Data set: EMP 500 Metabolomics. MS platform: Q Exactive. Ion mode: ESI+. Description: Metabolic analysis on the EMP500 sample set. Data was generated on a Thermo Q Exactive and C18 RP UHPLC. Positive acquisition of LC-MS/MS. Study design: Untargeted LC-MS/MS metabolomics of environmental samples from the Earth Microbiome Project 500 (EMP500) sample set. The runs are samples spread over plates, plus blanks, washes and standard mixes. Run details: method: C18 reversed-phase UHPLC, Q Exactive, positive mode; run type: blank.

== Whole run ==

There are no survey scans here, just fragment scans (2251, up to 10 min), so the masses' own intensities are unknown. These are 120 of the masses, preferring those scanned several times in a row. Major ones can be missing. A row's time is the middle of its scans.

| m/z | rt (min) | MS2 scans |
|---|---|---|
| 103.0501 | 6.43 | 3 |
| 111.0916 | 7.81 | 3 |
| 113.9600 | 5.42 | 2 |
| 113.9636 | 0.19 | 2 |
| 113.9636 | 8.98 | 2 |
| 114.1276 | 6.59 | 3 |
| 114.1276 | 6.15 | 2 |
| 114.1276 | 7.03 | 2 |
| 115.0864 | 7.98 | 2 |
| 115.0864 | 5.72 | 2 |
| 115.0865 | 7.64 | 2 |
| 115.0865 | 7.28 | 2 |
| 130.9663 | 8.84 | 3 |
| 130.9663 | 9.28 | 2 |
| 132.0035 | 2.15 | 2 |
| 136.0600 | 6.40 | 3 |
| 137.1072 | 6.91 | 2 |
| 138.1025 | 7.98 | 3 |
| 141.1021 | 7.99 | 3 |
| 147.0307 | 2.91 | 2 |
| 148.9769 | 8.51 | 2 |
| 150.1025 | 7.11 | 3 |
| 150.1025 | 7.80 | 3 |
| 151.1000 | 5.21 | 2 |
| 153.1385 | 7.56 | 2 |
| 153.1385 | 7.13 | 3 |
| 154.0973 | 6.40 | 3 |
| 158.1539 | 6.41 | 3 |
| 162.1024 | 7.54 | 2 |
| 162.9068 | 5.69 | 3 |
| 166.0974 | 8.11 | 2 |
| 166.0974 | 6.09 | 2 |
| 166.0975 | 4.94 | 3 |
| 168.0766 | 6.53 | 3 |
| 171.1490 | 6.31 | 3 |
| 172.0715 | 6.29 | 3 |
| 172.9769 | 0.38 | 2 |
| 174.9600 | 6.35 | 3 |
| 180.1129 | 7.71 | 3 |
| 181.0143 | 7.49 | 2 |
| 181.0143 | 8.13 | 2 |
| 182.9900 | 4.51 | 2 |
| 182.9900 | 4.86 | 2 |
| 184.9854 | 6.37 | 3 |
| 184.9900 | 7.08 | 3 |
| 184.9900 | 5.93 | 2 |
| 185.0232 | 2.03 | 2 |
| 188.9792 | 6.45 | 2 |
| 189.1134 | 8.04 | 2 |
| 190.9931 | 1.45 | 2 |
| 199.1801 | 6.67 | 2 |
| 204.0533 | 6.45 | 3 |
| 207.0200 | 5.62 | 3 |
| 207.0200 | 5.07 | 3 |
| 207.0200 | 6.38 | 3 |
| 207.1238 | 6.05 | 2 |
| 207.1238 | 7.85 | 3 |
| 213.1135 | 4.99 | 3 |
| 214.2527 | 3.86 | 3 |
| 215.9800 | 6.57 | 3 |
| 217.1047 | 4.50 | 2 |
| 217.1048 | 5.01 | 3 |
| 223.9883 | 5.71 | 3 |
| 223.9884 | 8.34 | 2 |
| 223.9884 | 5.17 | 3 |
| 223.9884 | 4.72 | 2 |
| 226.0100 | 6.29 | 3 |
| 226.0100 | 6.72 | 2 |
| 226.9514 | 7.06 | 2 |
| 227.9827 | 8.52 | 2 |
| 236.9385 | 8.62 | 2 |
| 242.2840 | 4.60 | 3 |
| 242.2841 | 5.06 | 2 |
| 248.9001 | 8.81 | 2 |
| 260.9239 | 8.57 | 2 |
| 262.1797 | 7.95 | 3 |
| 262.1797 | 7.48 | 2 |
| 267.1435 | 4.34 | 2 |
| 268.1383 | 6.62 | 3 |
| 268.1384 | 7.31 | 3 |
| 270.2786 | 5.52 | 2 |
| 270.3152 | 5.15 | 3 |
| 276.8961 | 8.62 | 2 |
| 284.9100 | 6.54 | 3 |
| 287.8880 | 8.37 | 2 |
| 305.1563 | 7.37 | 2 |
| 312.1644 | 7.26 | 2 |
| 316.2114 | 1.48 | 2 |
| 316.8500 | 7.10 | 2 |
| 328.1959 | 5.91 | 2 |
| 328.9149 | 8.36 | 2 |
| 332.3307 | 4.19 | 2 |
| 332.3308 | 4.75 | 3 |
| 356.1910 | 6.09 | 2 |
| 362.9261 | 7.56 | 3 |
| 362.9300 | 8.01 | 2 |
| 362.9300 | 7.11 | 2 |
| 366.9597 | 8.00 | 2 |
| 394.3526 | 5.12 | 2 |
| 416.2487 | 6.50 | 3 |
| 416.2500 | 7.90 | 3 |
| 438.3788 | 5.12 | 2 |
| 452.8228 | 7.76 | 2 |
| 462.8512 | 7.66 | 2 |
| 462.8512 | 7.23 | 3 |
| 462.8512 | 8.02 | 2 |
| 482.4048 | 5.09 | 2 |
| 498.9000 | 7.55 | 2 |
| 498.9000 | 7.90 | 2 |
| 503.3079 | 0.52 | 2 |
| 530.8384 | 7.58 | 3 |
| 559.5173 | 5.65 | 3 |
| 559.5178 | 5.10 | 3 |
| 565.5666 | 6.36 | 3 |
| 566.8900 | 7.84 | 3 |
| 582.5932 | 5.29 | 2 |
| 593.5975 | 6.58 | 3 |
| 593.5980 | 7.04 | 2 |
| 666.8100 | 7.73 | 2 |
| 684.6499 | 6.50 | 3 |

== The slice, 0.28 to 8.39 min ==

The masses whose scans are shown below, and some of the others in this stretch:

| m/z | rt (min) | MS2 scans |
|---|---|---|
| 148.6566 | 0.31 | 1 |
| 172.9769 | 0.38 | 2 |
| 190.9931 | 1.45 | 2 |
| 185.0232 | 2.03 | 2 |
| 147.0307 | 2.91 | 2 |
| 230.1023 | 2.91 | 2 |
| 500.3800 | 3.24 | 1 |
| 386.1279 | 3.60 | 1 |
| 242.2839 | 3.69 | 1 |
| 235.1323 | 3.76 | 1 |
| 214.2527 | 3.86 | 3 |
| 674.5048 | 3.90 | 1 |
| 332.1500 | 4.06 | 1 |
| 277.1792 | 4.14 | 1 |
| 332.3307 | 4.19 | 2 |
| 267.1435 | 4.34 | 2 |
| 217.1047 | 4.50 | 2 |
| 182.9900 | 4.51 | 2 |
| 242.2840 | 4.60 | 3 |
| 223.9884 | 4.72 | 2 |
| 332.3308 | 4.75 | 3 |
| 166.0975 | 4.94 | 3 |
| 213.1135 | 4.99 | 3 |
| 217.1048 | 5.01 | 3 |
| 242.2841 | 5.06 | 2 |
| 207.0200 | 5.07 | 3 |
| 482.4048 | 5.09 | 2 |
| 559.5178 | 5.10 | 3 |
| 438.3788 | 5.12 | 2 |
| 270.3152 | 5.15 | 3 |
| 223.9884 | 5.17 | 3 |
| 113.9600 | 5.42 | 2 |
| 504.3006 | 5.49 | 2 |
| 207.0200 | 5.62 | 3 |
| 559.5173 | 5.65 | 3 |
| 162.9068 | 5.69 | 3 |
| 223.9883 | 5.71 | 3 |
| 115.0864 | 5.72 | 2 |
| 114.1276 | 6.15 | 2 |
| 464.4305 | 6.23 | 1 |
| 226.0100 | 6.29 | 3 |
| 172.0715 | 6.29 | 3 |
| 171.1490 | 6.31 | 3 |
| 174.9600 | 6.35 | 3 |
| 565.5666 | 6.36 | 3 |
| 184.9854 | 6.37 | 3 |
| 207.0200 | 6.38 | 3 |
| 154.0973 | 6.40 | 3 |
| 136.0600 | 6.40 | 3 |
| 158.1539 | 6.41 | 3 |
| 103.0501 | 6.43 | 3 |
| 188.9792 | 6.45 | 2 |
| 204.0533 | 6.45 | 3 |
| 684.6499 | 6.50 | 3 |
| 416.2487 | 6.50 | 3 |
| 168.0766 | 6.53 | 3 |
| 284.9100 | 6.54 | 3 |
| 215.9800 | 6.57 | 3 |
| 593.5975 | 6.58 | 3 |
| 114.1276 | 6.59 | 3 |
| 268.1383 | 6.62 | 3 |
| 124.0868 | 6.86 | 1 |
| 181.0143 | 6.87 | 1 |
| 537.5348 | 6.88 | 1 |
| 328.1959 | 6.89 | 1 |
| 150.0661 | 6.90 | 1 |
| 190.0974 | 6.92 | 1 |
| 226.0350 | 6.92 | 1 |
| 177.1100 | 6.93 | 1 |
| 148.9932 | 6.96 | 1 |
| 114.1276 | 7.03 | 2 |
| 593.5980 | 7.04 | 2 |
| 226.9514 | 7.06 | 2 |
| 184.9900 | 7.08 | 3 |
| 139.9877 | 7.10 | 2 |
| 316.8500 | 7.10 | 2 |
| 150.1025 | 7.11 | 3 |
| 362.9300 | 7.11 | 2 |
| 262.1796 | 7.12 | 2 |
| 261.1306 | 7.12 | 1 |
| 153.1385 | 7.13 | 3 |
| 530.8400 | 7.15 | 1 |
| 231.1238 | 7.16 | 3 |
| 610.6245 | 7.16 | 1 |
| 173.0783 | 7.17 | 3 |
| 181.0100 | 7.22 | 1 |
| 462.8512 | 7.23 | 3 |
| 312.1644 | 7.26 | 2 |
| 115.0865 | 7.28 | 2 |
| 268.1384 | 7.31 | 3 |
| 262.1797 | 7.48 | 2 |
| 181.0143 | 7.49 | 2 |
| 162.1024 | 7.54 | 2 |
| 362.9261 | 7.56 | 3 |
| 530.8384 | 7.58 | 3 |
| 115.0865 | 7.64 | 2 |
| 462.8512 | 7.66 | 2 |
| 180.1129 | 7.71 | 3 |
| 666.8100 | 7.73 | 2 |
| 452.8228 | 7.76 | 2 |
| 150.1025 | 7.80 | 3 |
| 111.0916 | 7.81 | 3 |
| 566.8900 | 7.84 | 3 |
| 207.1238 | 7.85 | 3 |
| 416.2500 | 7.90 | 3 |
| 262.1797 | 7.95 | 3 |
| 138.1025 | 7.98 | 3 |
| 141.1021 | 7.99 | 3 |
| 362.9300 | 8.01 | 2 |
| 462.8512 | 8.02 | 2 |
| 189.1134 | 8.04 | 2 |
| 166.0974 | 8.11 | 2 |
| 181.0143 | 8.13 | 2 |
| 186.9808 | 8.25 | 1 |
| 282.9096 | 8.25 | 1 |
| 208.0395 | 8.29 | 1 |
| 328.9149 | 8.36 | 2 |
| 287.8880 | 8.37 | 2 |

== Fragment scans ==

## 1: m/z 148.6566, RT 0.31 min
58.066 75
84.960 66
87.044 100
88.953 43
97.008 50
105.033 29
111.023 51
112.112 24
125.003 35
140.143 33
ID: No confident match or formula.

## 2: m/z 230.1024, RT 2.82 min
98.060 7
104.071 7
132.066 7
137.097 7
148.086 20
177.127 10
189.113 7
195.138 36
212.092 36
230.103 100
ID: Ion formula C10H16NO5+; adduct and structure open. A better scan would help confirm this.

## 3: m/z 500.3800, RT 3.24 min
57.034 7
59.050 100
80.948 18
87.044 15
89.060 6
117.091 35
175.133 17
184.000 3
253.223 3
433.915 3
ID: Tentatively PPG (8), CC(O)COC(C)COC(C)COC(C)COC(C)COC(C)COC(C)COC(C)CO (C24H50O9, [M+NH4]+). Likely class: Organooxygen compounds.
Peaks:
- 175.133: C9H19O3+
- 117.091: C6H13O2+
- 89.060: C4H9O2+
- 87.044: C4H7O2+
- 59.050: C3H7O+
- 57.034: C3H5O+
Chance of each structure for C24H50O9 [M+NH4]+:
- PPG (8), CC(O)COC(C)COC(C)COC(C)COC(C)COC(C)COC(C)COC(C)CO (0.70)
- CC(O)COC(C)COC(C)COC(C)COCC(C)OCC(C)OCC(C)OCC(C)O (0.06)
- something else (0.24)

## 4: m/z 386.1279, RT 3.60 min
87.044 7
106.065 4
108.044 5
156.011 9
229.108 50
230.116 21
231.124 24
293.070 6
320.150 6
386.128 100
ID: Level 3: related to the [M+H]+ ion of Sulfapyrazole, Cc1cc(NS(=O)(=O)c2ccc(N)cc2)n(-c2ccccc2)n1, with +C2H3NO (+57.0215 Da). Likely C18H19N5O3S, observed as [M+H]+. The formula is firmer than the structure.
Peaks:
- 386.128: C18H20N5O3S+ precursor
- 293.070: C12H13N4O3S+ (C6H7N lost)
- 231.124: C12H15N4O+
- 230.116: C12H14N4O+•
- 229.108: C12H13N4O+
- 156.011: C6H6NO2S+
- 108.044: C6H6NO+
- 106.065: C7H8N+

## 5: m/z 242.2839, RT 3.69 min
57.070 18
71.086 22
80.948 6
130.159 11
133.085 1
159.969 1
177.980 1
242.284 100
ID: Ion formula C16H36N+; adduct and structure open.
Peaks:
- 242.284: C16H36N+ precursor
- 130.159: C8H20N+
- 71.086: C5H11+
- 57.070: C4H9+

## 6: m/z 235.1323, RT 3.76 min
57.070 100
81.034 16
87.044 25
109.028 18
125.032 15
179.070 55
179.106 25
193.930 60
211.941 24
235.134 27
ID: Ion formula C14H19O3+; adduct and structure open.
Peaks:
- 235.134: C14H19O3+ precursor
- 179.106: C11H15O2+ (C3H4O lost)
- 179.070: C10H11O3+ (C4H8 lost)
- 109.028: C6H5O2+
- 87.044: C4H7O2+
- 81.034: C5H5O+
- 57.070: C4H9+

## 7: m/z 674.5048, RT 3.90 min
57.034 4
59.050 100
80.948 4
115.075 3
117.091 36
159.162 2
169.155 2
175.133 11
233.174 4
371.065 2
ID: [M+NH4]+ of C33H68O12: PPG (11), CC(O)COC(C)COC(C)COC(C)COC(C)COC(C)COC(C)COC(C)COC(C)COC(C)COC(C)CO. Likely class: Organooxygen compounds.
Peaks:
- 233.174: C12H25O4+
- 175.133: C9H19O3+
- 117.091: C6H13O2+
- 59.050: C3H7O+
Chance of each structure for C33H68O12 [M+NH4]+:
- PPG (11), CC(O)COC(C)COC(C)COC(C)COC(C)COC(C)COC(C)COC(C)COC(C)COC(C)COC(C)CO (0.94)
- something else (0.06)

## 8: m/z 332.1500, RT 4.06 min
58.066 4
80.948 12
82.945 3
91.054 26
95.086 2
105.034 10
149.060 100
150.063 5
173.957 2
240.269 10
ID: Ion C18H22NO5+, likely [M+NH4]+ of C18H18O5; structure open.
Peaks:
- 149.060: C9H9O2+
- 105.034: C7H5O+
- 91.054: C7H7+
Chance of each structure for C18H18O5 [M+NH4]+:
- Diethylene glycol dibenzoate, O=C(OCCOCCOC(=O)c1ccccc1)c1ccccc1 (0.32)
- 2-phenyl-2-[(2-phenyl-1,3-dioxolan-2-yl)oxy]-1,3-dioxolane, c1ccc(C2(OC3(c4ccccc4)OCCO3)OCCO2)cc1 (0.04)
- something else (0.64)

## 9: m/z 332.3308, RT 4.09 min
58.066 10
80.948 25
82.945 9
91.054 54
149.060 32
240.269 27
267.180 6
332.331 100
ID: [M]+ of C23H42N: Benzyl-dimethyl-tetradecylammonium, CCCCCCCCCCCCCC[N+](C)(C)Cc1ccccc1, or an isomer much like it.
Peaks:
- 332.331: C23H42N+ precursor
- 240.269: C16H34N+ (C7H8 lost)
- 91.054: C7H7+
- 58.066: C3H8N+

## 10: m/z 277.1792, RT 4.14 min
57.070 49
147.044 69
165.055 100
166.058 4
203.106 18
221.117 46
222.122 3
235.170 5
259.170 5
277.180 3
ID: Ion formula C17H25O3+; adduct and structure open.
Peaks:
- 277.180: C17H25O3+ precursor
- 259.170: C17H23O2+ (H2O lost)
- 235.170: C15H23O2+ (C2H2O lost)
- 221.117: C13H17O3+ (C4H8 lost)
- 203.106: C13H15O2+ (C4H10O lost)
- 165.055: C9H9O3+
- 147.044: C9H7O2+
- 57.070: C4H9+

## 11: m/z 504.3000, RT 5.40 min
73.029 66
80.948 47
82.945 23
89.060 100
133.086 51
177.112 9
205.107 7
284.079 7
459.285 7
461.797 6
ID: Small ions: 89.060 C4H9O2+, 73.029 C3H5O2+. Formula candidates: C21H46NO12+ 0.26.

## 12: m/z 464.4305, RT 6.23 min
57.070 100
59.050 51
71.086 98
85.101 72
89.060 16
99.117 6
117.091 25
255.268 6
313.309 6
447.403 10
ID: Ion C26H58NO5+, likely [M+NH4]+ of C26H54O5; structure open. Likely class: Organooxygen compounds.
Peaks:
- 447.403: C26H55O5+ (NH3 lost)
- 255.268: C17H35O+
- 117.091: C6H13O2+
- 99.117: C7H15+
- 85.101: C6H13+
- 71.086: C5H11+
- 59.050: C3H7O+
- 57.070: C4H9+
Chance of each structure for C26H54O5 [M+NH4]+:
- CCCCCCCCCCCCCCOCC(C)OCC(C)OCC(C)OCC(C)O (in silico) (0.15)
- something else (0.85)

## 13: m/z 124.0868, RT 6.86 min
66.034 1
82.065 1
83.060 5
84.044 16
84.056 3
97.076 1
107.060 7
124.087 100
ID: Ion formula C6H10N3+; adduct and structure open.

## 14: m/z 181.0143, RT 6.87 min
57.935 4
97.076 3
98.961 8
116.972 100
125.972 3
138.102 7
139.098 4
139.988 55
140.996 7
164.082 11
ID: Likely nickel adduct ion: NiC6H9N3+.

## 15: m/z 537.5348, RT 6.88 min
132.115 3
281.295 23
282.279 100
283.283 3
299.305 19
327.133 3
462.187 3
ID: [M+H]+ of C34H68N2O2; a weak lead is N-[2-(hexadecanoylamino)ethyl]hexadecanamide, CCCCCCCCCCCCCCCC(=O)NCCNC(=O)CCCCCCCCCCCCCCC or something close to it. Likely class: Fatty Acyls.
Peaks:
- 299.305: C18H39N2O+
- 282.279: C18H36NO+
- 281.295: C18H37N2+

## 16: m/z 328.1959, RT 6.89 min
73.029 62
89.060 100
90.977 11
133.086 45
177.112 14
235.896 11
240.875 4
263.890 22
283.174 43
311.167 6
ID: Likely O=COCCOCCOCCOCCOCCOCCO (C13H26O8, [M+NH4]+). Likely class: Carboxylic acids and derivatives.
Peaks:
- 283.174: C12H27O7+ (CH3NO lost)
- 177.112: C8H17O4+ from *CCOCCOCCOCCO
- 89.060: C4H9O2+ from *CCOCCO
- 73.029: C3H5O2+
Chance of each structure for C13H26O8 [M+NH4]+:
- O=COCCOCCOCCOCCOCCOCCO (0.74)
- something else (0.26)

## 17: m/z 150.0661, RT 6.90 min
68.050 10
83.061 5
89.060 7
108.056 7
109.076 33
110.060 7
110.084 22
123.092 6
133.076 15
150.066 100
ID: Best ion formula, uncertain: C7H8N3O+.

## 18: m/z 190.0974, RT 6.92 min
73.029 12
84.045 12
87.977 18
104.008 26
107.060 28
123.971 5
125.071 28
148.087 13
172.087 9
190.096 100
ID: Best ion formula, uncertain: C10H12N3O+.
Peaks:
- 190.096: C10H12N3O+ precursor
- 172.087: C10H10N3+ (H2O lost)
- 148.087: C8H10N3+ (C2H2O lost)
- 125.071: C6H9N2O+ (C4H3N lost)
- 107.060: C6H7N2+ (C4H5NO lost)
- 84.045: C4H6NO+
Chance of each structure for C10H11N3O [M+H]+:
- Cc1cc(C)n2c(=O)cc(C)nc2n1 (in silico) (0.11)
- something else (0.89)

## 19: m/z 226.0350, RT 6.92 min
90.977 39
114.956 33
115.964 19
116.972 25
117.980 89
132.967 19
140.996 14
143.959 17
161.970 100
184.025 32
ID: Reads as inorganic or metal-containing ion.

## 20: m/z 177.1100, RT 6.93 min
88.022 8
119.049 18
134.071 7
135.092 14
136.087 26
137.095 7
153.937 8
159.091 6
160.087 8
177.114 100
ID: Unassigned.

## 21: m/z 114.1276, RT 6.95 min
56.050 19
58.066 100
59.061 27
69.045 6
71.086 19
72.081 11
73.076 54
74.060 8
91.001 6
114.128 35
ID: Ion C7H16N+, likely [M+H]+ of C7H15N; structure open.
Peaks:
- 114.128: C7H16N+ precursor
- 72.081: C4H10N+ (C3H6 lost)
- 71.086: C5H11+ (C2H5N lost)
- 58.066: C3H8N+ (C4H8 lost)
- 56.050: C3H6N+ (C4H10 lost)
Chance of each structure for C7H15N [M+H]+:
- N-ethenyl-3-methylbutan-1-amine, C=CNCCC(C)C (0.06)
- 1-(3-methylbutyl)aziridine, CC(C)CCN1CC1 (0.05)
- something else (0.89)

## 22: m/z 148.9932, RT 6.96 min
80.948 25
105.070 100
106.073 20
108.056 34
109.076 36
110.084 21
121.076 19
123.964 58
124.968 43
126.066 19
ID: No confident match or formula.

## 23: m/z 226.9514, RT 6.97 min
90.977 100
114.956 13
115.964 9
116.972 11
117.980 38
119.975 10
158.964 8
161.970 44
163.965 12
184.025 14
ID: Reads as salt cluster ion.

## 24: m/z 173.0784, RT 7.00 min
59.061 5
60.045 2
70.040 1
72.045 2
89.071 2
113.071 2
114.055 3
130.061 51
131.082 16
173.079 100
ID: Small ions: 131.082 C5H11N2O2+, 114.055 C5H8NO2+.

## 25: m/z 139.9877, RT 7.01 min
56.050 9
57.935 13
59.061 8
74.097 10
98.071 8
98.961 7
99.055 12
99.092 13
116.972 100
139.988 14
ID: Likely nickel adduct ion: NiC4H6N2+.

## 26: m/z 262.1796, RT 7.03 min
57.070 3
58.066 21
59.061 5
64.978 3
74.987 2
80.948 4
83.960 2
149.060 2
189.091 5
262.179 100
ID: Best ion formula, uncertain: C16H24NO2+. A better scan would help confirm this.
Peaks:
- 262.179: C16H24NO2+ precursor
- 189.091: C12H13O2+ (C4H11N lost)
- 149.060: C9H9O2+
- 58.066: C3H8N+
- 57.070: C4H9+

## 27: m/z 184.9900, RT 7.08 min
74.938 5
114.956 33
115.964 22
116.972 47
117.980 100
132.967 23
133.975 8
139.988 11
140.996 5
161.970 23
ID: Reads as inorganic or metal-containing ion.

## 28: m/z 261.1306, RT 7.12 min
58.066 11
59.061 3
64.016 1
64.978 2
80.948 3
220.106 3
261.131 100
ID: Ion formula C10H22NaO6+; adduct and structure open. This ion alone may not settle the call.

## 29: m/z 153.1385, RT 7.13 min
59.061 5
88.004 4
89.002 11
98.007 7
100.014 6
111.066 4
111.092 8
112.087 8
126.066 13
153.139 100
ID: Best ion formula, uncertain: C9H17N2+.

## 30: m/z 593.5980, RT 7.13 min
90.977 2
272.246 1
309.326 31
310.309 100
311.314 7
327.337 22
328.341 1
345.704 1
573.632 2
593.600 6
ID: [M+H]+ of C38H76N2O2; probably CCCCCCCCCCCCCCCCCC(=O)NCCNC(=O)CCCCCCCCCCCCCCCCC or a near isomer.
Peaks:
- 593.600: C38H77N2O2+ precursor
- 327.337: C20H43N2O+
- 310.309: C20H40NO+
- 309.326: C20H41N2+

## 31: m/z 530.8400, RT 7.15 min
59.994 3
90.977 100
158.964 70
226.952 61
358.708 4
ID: Likely salt cluster ion: C5H9O12Cl2Na7K+.

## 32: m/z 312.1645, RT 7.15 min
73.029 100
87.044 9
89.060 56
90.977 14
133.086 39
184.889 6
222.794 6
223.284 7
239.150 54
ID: Ion C12H26NO8+, likely [M+NH4]+ of C12H22O8; structure open. Likely class: Carboxylic acids and derivatives.
Peaks:
- 239.150: C10H23O6+ (C2H3NO2 lost)
- 89.060: C4H9O2+
- 87.044: C4H7O2+
- 73.029: C3H5O2+
Chance of each structure for C12H22O8 [M+NH4]+:
- O=COCCOCCOCCOCCOCCOC=O (in silico) (0.18)
- something else (0.82)

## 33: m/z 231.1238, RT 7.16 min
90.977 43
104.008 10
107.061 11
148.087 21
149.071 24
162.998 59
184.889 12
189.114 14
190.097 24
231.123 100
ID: Ion formula C12H15N4O+; adduct and structure open. A better scan would help confirm this.

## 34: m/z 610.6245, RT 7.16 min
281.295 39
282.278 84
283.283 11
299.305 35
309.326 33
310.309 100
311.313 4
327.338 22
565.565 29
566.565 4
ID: Best ion formula, uncertain: C38H80N3O2+. This ion alone may not settle the call.
Peaks:
- 565.565: C36H73N2O2+ (C2H7N lost)
- 327.338: C20H43N2O+
- 310.309: C20H40NO+
- 309.326: C20H41N2+
- 299.305: C18H39N2O+
- 282.278: C18H36NO+
- 281.295: C18H37N2+

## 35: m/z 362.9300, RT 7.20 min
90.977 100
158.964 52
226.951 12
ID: Reads as salt cluster ion.

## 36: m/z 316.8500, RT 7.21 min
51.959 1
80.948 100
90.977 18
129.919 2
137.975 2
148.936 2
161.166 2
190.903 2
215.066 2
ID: Reads as inorganic or metal-containing ion.

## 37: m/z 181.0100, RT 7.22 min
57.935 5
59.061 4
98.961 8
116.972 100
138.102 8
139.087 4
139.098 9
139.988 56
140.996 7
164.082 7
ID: Reads as inorganic or metal-containing ion. A better scan would help confirm this.

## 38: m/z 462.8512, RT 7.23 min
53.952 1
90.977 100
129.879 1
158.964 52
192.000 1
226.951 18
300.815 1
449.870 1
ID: Likely salt cluster ion: C4H8O10Cl2Na6K+.

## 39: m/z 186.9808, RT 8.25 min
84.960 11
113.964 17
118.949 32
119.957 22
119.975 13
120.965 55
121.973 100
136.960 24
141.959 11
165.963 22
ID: Reads as inorganic or metal-containing ion.

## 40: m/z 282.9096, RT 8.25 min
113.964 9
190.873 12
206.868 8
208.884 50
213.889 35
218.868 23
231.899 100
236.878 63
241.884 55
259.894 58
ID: Reads as inorganic or metal-containing ion.

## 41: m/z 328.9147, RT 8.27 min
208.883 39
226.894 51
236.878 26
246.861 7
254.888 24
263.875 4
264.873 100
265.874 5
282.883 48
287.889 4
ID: Reads as inorganic or metal-containing ion.

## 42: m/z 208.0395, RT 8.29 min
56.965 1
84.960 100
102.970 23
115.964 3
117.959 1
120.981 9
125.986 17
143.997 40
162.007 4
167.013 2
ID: Likely calcium adduct ion: CaC7H10N3O2+.

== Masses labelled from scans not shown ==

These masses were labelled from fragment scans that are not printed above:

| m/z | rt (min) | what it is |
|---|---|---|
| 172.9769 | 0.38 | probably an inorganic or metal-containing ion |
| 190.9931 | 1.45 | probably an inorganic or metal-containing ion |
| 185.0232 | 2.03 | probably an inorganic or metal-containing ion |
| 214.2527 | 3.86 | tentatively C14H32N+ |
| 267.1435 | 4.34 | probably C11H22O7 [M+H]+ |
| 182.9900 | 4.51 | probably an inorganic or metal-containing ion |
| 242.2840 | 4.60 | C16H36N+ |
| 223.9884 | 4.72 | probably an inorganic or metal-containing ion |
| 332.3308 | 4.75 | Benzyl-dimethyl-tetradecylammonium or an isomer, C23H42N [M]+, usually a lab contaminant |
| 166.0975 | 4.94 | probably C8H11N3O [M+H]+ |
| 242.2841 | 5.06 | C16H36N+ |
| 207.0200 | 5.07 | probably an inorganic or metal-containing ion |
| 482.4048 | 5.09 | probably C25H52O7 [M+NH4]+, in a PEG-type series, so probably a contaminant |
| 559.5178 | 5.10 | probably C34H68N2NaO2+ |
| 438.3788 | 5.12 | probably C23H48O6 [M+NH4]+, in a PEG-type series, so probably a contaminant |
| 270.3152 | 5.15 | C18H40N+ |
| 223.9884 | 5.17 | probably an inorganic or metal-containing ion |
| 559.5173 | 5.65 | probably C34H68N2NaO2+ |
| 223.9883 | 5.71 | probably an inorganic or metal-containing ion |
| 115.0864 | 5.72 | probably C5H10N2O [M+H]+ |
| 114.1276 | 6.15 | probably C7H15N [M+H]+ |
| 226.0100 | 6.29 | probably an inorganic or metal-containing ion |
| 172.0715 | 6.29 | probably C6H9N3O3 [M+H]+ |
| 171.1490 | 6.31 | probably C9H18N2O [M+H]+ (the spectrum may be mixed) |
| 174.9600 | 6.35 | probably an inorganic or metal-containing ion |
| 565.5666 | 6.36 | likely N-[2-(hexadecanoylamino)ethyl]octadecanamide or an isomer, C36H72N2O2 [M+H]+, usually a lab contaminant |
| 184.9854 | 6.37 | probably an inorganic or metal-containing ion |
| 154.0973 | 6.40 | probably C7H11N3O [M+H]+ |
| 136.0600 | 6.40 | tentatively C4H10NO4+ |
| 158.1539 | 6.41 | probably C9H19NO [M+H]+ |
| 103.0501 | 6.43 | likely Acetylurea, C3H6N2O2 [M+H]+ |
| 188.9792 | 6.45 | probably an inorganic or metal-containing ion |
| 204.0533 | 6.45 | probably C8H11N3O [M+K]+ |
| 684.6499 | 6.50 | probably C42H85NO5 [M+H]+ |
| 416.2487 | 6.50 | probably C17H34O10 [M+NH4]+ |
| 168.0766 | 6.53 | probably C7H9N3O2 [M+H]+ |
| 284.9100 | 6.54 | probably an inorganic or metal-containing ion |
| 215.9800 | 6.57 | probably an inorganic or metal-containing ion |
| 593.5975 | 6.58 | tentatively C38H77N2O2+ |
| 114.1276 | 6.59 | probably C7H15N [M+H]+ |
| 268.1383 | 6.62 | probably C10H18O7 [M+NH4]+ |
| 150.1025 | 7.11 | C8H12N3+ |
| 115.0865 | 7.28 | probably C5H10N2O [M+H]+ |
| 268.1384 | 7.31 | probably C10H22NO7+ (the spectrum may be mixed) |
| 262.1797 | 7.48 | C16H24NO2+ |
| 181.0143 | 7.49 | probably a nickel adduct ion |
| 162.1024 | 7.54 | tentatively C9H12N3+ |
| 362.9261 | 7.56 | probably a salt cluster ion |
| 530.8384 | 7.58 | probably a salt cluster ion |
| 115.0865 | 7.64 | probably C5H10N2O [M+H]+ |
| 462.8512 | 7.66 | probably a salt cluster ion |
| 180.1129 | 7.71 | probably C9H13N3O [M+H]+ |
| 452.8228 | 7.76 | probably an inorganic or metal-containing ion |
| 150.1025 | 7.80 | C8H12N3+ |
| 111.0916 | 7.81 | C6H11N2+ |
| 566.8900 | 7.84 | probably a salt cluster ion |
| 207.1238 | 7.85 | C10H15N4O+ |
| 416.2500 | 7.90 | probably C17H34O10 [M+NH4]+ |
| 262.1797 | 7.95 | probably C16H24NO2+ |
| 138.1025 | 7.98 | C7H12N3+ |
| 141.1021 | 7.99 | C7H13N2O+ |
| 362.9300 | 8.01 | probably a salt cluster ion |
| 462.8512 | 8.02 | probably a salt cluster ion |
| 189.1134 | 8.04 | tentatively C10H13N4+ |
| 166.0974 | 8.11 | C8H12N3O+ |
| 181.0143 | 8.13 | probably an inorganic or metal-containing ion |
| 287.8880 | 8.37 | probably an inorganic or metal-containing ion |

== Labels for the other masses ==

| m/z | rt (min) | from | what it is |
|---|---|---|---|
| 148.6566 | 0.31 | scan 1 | unlabelled |
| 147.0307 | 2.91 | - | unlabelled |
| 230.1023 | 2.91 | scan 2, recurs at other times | probably C10H16NO5+ (perhaps background, or a peak's tail) |
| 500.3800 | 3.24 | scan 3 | tentatively PPG (8), C24H50O9 [M+NH4]+, usually a lab contaminant |
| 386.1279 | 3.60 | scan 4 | probably C18H19N5O3S [M+H]+ |
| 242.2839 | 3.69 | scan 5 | C16H36N+ |
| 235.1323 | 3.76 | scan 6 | C14H19O3+ |
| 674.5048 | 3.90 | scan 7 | PPG (11), C33H68O12 [M+NH4]+, usually a lab contaminant |
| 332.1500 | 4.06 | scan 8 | probably C18H18O5 [M+NH4]+ |
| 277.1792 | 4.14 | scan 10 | C17H25O3+ |
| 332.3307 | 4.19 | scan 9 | Benzyl-dimethyl-tetradecylammonium or an isomer, C23H42N [M]+, usually a lab contaminant |
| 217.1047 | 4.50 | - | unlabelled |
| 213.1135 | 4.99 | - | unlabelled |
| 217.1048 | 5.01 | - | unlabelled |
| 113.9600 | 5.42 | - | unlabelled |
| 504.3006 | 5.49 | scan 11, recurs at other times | unlabelled (perhaps background, or a peak's tail) |
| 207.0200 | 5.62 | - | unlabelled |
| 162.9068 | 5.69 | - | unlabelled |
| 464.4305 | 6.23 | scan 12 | probably C26H54O5 [M+NH4]+ |
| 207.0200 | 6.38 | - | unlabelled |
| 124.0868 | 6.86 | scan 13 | probably C6H10N3+ |
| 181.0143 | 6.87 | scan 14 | probably a nickel adduct ion |
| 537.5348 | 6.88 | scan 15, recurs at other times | tentatively N-[2-(hexadecanoylamino)ethyl]hexadecanamide or an isomer, C34H68N2O2 [M+H]+, usually a lab contaminant (perhaps background, or a peak's tail) |
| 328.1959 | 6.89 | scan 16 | likely O=COCCOCCOCCOCCOCCOCCO, C13H26O8 [M+NH4]+, usually a lab contaminant |
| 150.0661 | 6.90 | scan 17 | tentatively C7H8N3O+ |
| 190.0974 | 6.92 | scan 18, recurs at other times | tentatively C10H12N3O+ (perhaps background, or a peak's tail) |
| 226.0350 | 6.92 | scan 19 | probably an inorganic or metal-containing ion |
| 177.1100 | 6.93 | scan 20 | unlabelled |
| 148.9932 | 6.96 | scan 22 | unlabelled |
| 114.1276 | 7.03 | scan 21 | probably C7H15N [M+H]+ |
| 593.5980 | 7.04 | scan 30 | likely CCCCCCCCCCCCCCCCCC(=O)NCCNC(=O)CCCCCCCCCCCCCCCCC or an isomer, C38H76N2O2 [M+H]+, usually a lab contaminant |
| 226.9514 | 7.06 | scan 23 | probably a salt cluster ion |
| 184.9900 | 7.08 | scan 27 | probably an inorganic or metal-containing ion |
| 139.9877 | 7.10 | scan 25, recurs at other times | probably a nickel adduct ion (perhaps background, or a peak's tail) |
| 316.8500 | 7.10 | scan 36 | probably an inorganic or metal-containing ion |
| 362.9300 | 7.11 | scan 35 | probably a salt cluster ion |
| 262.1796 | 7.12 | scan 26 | tentatively C16H24NO2+ |
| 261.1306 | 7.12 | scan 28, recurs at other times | probably C10H22NaO6+ (perhaps background, or a peak's tail) |
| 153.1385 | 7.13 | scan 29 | tentatively C9H17N2+ |
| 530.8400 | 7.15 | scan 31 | probably a salt cluster ion |
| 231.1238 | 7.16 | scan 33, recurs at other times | probably C12H15N4O+ (perhaps background, or a peak's tail) |
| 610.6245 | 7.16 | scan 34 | tentatively C38H80N3O2+ |
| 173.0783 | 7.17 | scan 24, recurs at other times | unlabelled (perhaps background, or a peak's tail) |
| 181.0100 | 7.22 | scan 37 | probably an inorganic or metal-containing ion |
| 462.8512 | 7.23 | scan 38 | probably a salt cluster ion |
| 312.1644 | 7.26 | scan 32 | probably C12H22O8 [M+NH4]+ |
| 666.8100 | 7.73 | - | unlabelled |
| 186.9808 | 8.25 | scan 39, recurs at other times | probably an inorganic or metal-containing ion (perhaps background, or a peak's tail) |
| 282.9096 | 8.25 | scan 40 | probably an inorganic or metal-containing ion |
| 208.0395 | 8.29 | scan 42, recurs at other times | probably a calcium adduct ion (perhaps background, or a peak's tail) |
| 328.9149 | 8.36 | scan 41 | probably an inorganic or metal-containing ion |